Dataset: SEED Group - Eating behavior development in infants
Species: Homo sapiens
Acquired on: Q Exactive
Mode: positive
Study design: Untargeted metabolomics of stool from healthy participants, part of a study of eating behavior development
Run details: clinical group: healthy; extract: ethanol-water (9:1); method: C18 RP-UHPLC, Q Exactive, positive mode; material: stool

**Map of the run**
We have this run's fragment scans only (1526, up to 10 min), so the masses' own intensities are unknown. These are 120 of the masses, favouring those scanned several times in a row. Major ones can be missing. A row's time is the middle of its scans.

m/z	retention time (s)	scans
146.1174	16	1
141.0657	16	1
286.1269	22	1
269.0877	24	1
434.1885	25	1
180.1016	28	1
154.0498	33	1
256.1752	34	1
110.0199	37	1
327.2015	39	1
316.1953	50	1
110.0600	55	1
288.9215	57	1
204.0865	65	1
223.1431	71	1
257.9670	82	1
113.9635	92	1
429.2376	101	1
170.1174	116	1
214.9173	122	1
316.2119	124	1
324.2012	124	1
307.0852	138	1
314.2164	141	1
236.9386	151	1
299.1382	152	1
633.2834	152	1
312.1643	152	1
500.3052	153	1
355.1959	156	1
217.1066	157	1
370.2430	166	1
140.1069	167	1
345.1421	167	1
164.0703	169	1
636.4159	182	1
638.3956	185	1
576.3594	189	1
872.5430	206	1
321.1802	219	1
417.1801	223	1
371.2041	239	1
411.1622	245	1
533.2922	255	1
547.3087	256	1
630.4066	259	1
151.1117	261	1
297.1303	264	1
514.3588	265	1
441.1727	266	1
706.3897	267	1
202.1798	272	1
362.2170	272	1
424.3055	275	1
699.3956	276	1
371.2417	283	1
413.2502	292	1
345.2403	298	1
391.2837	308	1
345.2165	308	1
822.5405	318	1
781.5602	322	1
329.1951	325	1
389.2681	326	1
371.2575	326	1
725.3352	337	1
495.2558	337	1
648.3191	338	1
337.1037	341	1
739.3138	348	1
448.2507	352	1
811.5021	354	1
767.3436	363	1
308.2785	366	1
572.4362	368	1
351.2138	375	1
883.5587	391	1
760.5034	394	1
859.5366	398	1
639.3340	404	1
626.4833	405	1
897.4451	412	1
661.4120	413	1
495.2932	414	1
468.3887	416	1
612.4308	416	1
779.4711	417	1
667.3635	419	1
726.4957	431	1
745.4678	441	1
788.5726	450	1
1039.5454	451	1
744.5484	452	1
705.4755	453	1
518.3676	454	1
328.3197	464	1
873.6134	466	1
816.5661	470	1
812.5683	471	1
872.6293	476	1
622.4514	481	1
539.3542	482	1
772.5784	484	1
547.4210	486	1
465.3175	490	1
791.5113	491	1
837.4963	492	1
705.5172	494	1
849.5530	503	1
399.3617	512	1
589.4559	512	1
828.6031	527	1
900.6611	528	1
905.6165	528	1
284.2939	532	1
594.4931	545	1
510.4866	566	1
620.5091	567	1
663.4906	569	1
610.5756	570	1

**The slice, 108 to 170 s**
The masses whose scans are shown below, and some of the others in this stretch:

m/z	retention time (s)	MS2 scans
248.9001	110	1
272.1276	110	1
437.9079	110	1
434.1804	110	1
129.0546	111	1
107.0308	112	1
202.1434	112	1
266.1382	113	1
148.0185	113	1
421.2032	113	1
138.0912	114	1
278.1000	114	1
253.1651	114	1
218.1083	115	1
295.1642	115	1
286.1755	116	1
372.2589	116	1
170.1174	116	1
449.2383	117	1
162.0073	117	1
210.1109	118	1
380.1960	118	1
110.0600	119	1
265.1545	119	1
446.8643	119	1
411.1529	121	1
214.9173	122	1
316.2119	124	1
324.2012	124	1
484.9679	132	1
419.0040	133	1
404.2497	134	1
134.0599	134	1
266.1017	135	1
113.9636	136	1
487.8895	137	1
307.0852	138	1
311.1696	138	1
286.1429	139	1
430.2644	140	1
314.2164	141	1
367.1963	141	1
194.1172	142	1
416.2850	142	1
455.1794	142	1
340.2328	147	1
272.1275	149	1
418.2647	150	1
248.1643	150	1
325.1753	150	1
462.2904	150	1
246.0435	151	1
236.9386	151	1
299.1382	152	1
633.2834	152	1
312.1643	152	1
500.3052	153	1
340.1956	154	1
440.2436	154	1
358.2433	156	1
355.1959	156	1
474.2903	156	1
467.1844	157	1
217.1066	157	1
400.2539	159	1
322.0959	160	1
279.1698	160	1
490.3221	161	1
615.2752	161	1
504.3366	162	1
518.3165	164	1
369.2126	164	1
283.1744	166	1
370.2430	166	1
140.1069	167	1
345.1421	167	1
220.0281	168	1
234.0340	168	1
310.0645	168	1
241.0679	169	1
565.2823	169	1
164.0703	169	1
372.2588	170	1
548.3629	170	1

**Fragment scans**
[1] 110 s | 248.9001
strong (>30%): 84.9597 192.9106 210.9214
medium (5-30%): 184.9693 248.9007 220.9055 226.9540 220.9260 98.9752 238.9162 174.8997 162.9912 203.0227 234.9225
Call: Reads as inorganic or metal-containing ion. (p = 0.80)

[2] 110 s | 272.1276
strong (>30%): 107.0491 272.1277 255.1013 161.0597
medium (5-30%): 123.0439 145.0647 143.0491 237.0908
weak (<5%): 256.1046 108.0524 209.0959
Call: [M+H]+, C16H17NO3, c1(O)cc2c(cc1O)CCNC2Cc1ccc(O)cc1, Higenamine [level 2]. Class: Organoheterocyclic compounds > Isoquinolines and derivatives.
Peaks: 272.1277: C16H18NO3+ (precursor); 255.1013: C16H15O3+ (loss of NH3); 237.0908: C16H13O2+ (loss of H2O + NH3); 209.0959: C15H13O+ (loss of CH5NO2); 161.0597: C10H9O2+; 145.0647: C10H9O+; 143.0491: C10H7O+; 123.0439: C7H7O2+; 107.0491: C7H7O+ hydroxybenzyl

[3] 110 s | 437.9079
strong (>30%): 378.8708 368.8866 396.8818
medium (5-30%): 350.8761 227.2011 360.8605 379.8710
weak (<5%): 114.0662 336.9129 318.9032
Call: Reads as inorganic or metal-containing ion. (p = 0.80)

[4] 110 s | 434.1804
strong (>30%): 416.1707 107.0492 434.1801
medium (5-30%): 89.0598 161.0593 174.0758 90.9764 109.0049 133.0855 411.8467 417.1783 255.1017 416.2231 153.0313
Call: Best ion formula, uncertain: C20H29NNaO8+. Another ion of the same compound would help confirm this. (p = 0.69).
Peaks: 434.1801: C20H29NNaO8+ (precursor); 174.0758: C7H12NO4+; 161.0593: C10H9O2+; 153.0313: C9H6NaO+; 107.0492: C7H7O+; 89.0598: C4H9O2+

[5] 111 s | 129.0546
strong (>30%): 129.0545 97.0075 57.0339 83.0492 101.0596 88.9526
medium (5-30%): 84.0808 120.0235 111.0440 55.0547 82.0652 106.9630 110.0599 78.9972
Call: Neutral losses: H2O to 111.0440, CO to 101.0596, CH2O2 to 83.0492, C2H2O3 to 55.0547. Low-mass fragments fit 111.0440 C6H7O2+, 101.0596 C5H9O2+, 83.0492 C5H7O+, 57.0339 C3H5O+, 55.0547 C4H7+.

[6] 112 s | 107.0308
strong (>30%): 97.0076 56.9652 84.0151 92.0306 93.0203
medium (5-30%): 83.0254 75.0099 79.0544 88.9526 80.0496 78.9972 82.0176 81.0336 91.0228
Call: No annotation.

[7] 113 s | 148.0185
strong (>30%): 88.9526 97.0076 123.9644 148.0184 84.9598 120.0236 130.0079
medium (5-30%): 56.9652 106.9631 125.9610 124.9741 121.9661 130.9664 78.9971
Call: Neutral losses: H2O to 130.0079, CO to 120.0236.

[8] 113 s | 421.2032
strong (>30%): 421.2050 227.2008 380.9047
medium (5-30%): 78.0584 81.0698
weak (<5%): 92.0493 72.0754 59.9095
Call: Best ion formula, uncertain: C24H26FN4O2+. This scan alone may not settle the call.

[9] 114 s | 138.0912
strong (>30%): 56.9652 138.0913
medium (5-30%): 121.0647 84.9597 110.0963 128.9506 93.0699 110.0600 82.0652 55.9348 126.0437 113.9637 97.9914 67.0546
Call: C8H12NO+; most likely C8H11NO as [M+H]+. No structure assigned.

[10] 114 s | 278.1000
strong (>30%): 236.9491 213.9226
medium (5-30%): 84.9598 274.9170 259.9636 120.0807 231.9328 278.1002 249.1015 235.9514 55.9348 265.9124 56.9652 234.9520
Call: Low-mass fragments fit 120.0807 C8H10N+. Commonly read as 120.0807 (phenylalanine immonium), though other structures fit.

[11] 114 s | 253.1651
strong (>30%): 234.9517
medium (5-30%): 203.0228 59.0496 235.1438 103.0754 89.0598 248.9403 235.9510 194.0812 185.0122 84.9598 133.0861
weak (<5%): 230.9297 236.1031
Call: The ion is C11H25O6+. Some main peaks are unassigned, so the spectrum may be mixed.

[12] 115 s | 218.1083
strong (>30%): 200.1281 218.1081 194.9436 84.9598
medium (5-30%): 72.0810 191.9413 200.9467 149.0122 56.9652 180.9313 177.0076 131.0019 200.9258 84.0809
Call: Not annotated.

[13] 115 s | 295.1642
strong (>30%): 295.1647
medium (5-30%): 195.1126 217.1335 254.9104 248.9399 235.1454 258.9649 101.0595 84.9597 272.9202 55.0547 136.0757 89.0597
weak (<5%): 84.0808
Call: [M+H]+ of C15H22N2O4; a weak lead is H-Tyr-Leu-OH, CC(C)CC(NC(=O)C(N)Cc1ccc(O)cc1)C(=O)O or something close to it. This scan alone may not settle the call. (p = 0.51).
Chance of each structure for C15H22N2O4 [M+H]+: H-Tyr-Leu-OH, CC(C)CC(NC(=O)C(N)Cc1ccc(O)cc1)C(=O)O: 0.07; H-Tyr-Ile-OH, CCC(C)C(NC(=O)C(N)Cc1ccc(O)cc1)C(=O)O: 0.05; CCCCC(NC(=O)C(N)Cc1ccc(O)cc1)C(=O)O: 0.04; COC(=O)C(NC(=O)C(N)Cc1ccc(O)cc1)C(C)C (in silico): 0.03; other: 0.81
Peaks: 295.1647: C15H23N2O4+ (precursor); 217.1335: C13H17N2O+ (loss of C2H6O3); 195.1126: C10H15N2O2+; 136.0757: C8H10NO+; 101.0595: C5H9O2+; 84.0808: C5H10N+; 55.0547: C4H7+

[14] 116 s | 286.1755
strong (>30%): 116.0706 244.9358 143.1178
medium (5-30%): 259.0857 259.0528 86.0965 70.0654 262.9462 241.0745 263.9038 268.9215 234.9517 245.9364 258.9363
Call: C13H24N3O4+; most likely C13H23N3O4 as [M+H]+. No structure assigned. (p = 0.85). Class: Carboxylic acids and derivatives.
Chance of each structure for C13H23N3O4 [M+H]+: CC(C)CC(N)C(=O)NCC(=O)N1CCCC1C(=O)O: 0.20; Gly-Leu-Pro, CC(C)CC(NC(=O)CN)C(=O)N1CCCC1C(=O)O: 0.12; Gly-Ile-Pro, CCC(C)C(NC(=O)CN)C(=O)N1CCCC1C(=O)O: 0.10; Ile-Gly-Pro, CCC(C)C(N)C(=O)NCC(=O)N1CCCC1C(=O)O: 0.08; Ala-Val-Pro, CC(N)C(=O)NC(C(=O)N1CCCC1C(=O)O)C(C)C: 0.07; other: 0.43
Peaks: 143.1178: C7H15N2O+; 116.0706: C5H10NO2+; 86.0965: C5H12N+; 70.0654: C4H8N+

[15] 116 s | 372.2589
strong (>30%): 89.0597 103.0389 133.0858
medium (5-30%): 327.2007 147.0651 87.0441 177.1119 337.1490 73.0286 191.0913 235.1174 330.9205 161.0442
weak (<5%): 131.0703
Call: C16H38NO8+; most likely C16H34O8 as [M+NH4]+. No structure assigned. (p = 0.83).
Chance of each structure for C16H34O8 [M+NH4]+: CCOCCOCCOCCOCCOCCOCCOCCO: 0.13; other: 0.87
Peaks: 327.2007: C14H31O8+ (loss of C2H7N); 191.0913: C8H15O5+; 177.1119: C8H17O4+; 161.0442: C6H9O5+; 147.0651: C6H11O4+; 131.0703: C6H11O3+; 103.0389: C4H7O3+; 89.0597: C4H9O2+; 87.0441: C4H7O2+; 73.0286: C3H5O2+

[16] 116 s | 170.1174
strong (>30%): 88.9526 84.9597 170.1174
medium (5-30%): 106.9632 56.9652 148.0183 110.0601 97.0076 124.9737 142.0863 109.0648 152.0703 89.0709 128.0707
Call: Best ion formula, uncertain: C9H16NO2+. Some main peaks are unassigned, so the spectrum may be mixed.

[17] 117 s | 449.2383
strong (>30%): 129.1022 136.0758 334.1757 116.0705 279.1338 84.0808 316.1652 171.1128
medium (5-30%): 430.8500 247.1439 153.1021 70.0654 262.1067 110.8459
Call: Best ion formula, uncertain: C22H33N4O6+. (p = 0.89).
Chance of each structure for C22H32N4O6 [M+H]+: CC(=O)NC(CCCCN)C(=O)NC(Cc1ccc(O)cc1)C(=O)N1CCCC1C(=O)O (in silico): 0.08; CC(=O)NCCCCC(N)C(=O)NC(Cc1ccc(O)cc1)C(=O)N1CCCC1C(=O)O (in silico): 0.05; other: 0.87
Peaks: 334.1757: C17H24N3O4+; 316.1652: C17H22N3O3+; 279.1338: C14H19N2O4+; 262.1067: C14H16NO4+; 247.1439: C14H19N2O2+; 171.1128: C8H15N2O2+; 153.1021: C8H13N2O+; 136.0758: C8H10NO+; 129.1022: C6H13N2O+; 116.0705: C5H10NO2+; 84.0808: C5H10N+; 70.0654: C4H8N+

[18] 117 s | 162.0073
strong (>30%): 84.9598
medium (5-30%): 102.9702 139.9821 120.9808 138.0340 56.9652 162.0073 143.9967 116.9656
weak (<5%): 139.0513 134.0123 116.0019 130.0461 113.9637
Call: Reads as metal adduct ion. (p = 0.64)

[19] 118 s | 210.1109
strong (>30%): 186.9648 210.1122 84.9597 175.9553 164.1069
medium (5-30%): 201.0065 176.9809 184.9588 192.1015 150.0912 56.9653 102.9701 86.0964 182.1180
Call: Neutral losses: H2O to 192.1015. Low-mass fragments fit 164.1069 C10H14NO+, 150.0912 C9H12NO+, 86.0964 C5H12N+.

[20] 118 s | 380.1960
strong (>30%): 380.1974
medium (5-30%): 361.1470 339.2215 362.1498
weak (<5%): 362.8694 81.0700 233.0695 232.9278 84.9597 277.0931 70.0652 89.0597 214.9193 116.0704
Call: Low-mass fragments fit 116.0704 C5H10NO2+, 89.0597 C4H9O2+, 81.0700 C6H9+, 70.0652 C4H8N+.

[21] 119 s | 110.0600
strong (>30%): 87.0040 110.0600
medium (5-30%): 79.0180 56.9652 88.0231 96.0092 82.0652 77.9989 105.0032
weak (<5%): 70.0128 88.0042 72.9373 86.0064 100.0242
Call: The ion is C6H8NO+. Possibly formed in the source. Some main peaks are unassigned, so the spectrum may be mixed.

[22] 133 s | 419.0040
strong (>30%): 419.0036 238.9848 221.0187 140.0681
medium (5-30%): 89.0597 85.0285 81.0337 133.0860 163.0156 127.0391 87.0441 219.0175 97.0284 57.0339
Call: [M+Na]+ of C12H19Cl3O8: Sucralose, OCC1OC(OC2(CCl)OC(CCl)C(O)C2O)C(O)C(O)C1Cl, or an isomer much like it. (p = 0.95). Class: Organooxygen compounds.
Chance of each structure for C12H19Cl3O8 [M+Na]+: Sucralose, OCC1OC(OC2(CCl)OC(CCl)C(O)C2O)C(O)C(O)C1Cl: 0.46; OCC1(OC2OC(CCl)C(Cl)C(O)C2O)OC(CCl)C(O)C1O: 0.16; OC1C(CCl)OC(OC2(CCl)OC(CCl)C(O)C2O)C(O)C1O: 0.15; OCC1OC(CCl)(OC2OC(CCl)C(Cl)C(O)C2O)C(O)C1O: 0.13; CC1(OC2OC(CO)C(Cl)C(O)C2O)OC(C(Cl)Cl)C(O)C1O: 0.04; other: 0.06
Peaks: 419.0036: C12H19Cl3NaO8+ (precursor); 238.9848: C6H10Cl2NaO4+; 221.0187: C6H11ClNaO5+; 127.0391: C6H7O3+; 97.0284: C5H5O2+; 89.0597: C4H9O2+; 87.0441: C4H7O2+; 85.0285: C4H5O2+; 81.0337: C5H5O+; 57.0339: C3H5O+

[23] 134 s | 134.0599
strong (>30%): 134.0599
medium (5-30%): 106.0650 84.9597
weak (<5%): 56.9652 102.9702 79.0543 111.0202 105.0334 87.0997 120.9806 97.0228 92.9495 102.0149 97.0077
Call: The ion is C8H8NO+.

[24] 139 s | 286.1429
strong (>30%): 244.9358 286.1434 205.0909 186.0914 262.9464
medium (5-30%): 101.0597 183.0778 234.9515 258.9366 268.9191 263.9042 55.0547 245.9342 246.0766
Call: Low-mass fragments fit 101.0597 C5H9O2+, 55.0547 C4H7+.

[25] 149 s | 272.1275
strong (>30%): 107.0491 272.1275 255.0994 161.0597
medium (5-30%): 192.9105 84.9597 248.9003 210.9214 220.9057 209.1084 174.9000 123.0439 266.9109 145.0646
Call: Low-mass fragments fit 123.0439 C7H7O2+, 107.0491 C7H7O+.

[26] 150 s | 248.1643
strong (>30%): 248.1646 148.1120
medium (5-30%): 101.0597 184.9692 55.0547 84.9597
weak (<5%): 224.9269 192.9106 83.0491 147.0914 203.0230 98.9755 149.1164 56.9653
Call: The ion is C15H22NO2+. (p = 0.99).
Peaks: 248.1646: C15H22NO2+ (precursor); 148.1120: C10H14N+; 101.0597: C5H9O2+; 83.0491: C5H7O+; 55.0547: C4H7+

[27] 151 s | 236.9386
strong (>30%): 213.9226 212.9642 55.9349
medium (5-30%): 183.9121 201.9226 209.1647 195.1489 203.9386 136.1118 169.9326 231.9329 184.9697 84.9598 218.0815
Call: Reads as inorganic or metal-containing ion. (p = 0.80)

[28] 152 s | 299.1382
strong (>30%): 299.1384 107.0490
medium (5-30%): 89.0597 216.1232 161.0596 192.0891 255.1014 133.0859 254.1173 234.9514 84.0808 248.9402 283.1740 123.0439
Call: Best ion formula, uncertain: C17H19N2O3+. The call may need more than this one scan. (p = 0.74).
Peaks: 299.1384: C17H19N2O3+ (precursor); 255.1014: C16H15O3+ (loss of CH4N2); 254.1173: C16H16NO2+ (loss of CH3NO); 192.0891: C10H12N2O2+•; 161.0596: C10H9O2+; 123.0439: C7H7O2+; 107.0490: C7H7O+; 84.0808: C5H10N+

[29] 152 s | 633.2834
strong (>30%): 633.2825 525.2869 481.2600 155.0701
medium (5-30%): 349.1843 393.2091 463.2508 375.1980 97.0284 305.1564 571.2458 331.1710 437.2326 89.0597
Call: Best ion formula, uncertain: C27H42N6NaO10+. Another ion of the same compound would help confirm this. (p = 0.65).
Peaks: 633.2825: C27H42N6NaO10+ (precursor); 571.2458: C25H36N6NaO8+ (loss of C2H6O2); 155.0701: C8H11O3+; 97.0284: C5H5O2+; 89.0597: C4H9O2+

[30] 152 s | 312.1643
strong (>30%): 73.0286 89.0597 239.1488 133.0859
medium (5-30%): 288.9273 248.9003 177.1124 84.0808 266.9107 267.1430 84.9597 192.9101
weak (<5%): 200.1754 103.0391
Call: Best ion formula, uncertain: C12H26NO8+. This scan alone may not settle the call. (p = 0.74).
Chance of each structure for C12H22O8 [M+NH4]+: O=COCCOCCOCCOCCOCCOC=O (in silico): 0.09; O=C(O)CCOCCOCCOCCOCCC(=O)O: 0.04; other: 0.87
Peaks: 267.1430: C11H23O7+ (loss of CH3NO); 239.1488: C10H23O6+ (loss of C2H3NO2); 177.1124: C8H17O4+; 103.0391: C4H7O3+; 89.0597: C4H9O2+; 73.0286: C3H5O2+

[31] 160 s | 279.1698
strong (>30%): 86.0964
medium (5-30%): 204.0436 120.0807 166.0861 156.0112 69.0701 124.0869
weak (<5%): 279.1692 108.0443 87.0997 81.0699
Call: C15H23N2O3+; most likely C15H22N2O3 as [M+H]+. No structure assigned. (p = 0.98). Class: Carboxylic acids and derivatives.
Chance of each structure for C15H22N2O3 [M+H]+: H-Ile-Phe, CCC(C)C(N)C(=O)NC(Cc1ccccc1)C(=O)O: 0.16; H-Leu-Phe-OH, CC(C)CC(N)C(=O)NC(Cc1ccccc1)C(=O)O: 0.12; other: 0.72
Peaks: 279.1692: C15H23N2O3+ (precursor); 166.0861: C9H12NO2+; 120.0807: C8H10N+; 86.0964: C5H12N+; 69.0701: C5H9+

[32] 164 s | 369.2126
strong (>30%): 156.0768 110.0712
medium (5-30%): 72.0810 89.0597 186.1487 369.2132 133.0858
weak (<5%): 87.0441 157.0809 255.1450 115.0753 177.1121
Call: C17H29N4O5+; most likely C17H28N4O5 as [M+H]+. No structure assigned. (p = 0.97). Class: Carboxylic acids and derivatives.
Peaks: 369.2132: C17H29N4O5+ (precursor); 186.1487: C10H20NO2+; 156.0768: C6H10N3O2+; 110.0712: C5H8N3+; 87.0441: C4H7O2+; 72.0810: C4H10N+

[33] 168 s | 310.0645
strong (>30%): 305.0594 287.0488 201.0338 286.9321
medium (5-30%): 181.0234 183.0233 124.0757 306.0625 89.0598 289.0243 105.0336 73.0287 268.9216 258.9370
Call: Low-mass fragments fit 89.0598 C4H9O2+, 73.0287 C3H5O2+.

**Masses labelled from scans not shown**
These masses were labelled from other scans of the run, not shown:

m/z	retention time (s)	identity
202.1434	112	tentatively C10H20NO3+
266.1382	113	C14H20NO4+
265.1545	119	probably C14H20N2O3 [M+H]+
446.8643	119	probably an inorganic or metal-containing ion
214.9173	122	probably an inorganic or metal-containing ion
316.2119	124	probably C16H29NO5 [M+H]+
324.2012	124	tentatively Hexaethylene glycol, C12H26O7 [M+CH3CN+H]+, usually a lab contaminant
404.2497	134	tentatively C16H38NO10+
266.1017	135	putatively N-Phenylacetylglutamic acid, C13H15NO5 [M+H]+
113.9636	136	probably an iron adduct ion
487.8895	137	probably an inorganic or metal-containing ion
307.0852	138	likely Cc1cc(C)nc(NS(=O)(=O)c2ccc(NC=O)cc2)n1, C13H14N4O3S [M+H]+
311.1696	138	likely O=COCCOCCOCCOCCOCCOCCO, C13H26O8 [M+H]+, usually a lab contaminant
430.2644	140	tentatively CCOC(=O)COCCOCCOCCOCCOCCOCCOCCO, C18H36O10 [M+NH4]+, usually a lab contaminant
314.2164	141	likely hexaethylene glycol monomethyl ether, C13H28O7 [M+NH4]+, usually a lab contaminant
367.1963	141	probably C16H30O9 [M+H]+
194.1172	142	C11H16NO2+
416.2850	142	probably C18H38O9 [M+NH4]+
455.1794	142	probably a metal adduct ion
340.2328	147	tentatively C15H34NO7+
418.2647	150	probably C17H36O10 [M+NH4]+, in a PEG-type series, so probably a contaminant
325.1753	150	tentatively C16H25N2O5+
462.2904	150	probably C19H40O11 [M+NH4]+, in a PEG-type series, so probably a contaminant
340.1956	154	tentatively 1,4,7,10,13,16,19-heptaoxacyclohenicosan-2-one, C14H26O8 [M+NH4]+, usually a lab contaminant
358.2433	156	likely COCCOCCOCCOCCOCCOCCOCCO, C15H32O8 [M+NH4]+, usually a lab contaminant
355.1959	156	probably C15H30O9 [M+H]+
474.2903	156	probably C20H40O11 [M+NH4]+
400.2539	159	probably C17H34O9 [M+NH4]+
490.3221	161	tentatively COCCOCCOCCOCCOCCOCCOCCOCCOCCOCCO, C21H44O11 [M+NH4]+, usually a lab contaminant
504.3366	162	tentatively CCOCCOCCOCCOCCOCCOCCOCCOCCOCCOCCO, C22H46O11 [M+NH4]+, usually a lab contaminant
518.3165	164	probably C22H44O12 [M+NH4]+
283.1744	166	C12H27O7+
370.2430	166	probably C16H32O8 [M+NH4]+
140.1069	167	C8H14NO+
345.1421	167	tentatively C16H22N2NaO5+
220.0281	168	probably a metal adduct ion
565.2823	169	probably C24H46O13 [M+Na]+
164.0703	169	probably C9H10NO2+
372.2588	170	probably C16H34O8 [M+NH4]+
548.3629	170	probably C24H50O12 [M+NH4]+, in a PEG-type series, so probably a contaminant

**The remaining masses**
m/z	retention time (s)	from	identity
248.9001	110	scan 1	probably an inorganic or metal-containing ion
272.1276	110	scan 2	putatively Higenamine, C16H17NO3 [M+H]+
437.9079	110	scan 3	probably an inorganic or metal-containing ion
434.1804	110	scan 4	tentatively C20H29NNaO8+
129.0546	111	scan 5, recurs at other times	unknown (perhaps background, or a peak's tail)
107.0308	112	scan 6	unknown
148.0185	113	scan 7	unknown
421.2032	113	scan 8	tentatively C24H26FN4O2+
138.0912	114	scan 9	probably C8H11NO [M+H]+
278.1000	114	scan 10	unknown
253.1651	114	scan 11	probably C11H25O6+ (the spectrum may be mixed)
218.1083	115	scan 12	unknown
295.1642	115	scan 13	tentatively H-Tyr-Leu-OH or an isomer, C15H22N2O4 [M+H]+
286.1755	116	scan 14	probably C13H23N3O4 [M+H]+
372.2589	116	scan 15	probably C16H34O8 [M+NH4]+
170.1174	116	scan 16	tentatively C9H16NO2+ (the spectrum may be mixed)
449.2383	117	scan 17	tentatively C22H33N4O6+
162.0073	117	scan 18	probably a metal adduct ion
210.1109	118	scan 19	unknown
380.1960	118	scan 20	unknown
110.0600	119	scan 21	probably C6H8NO+ (the spectrum may be mixed)
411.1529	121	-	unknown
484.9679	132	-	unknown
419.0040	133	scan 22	Sucralose or an isomer, C12H19Cl3O8 [M+Na]+
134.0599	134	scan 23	probably C8H8NO+
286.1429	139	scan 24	unknown
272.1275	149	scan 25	unknown
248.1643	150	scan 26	C15H22NO2+
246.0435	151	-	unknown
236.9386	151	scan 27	probably an inorganic or metal-containing ion
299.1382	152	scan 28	tentatively C17H19N2O3+
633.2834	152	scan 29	tentatively C27H42N6NaO10+
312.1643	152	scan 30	tentatively C12H26NO8+
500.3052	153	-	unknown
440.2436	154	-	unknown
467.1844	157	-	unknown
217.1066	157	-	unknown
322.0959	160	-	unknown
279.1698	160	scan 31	probably C15H22N2O3 [M+H]+
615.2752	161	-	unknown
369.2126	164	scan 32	probably C17H28N4O5 [M+H]+
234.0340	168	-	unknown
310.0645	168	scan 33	unknown
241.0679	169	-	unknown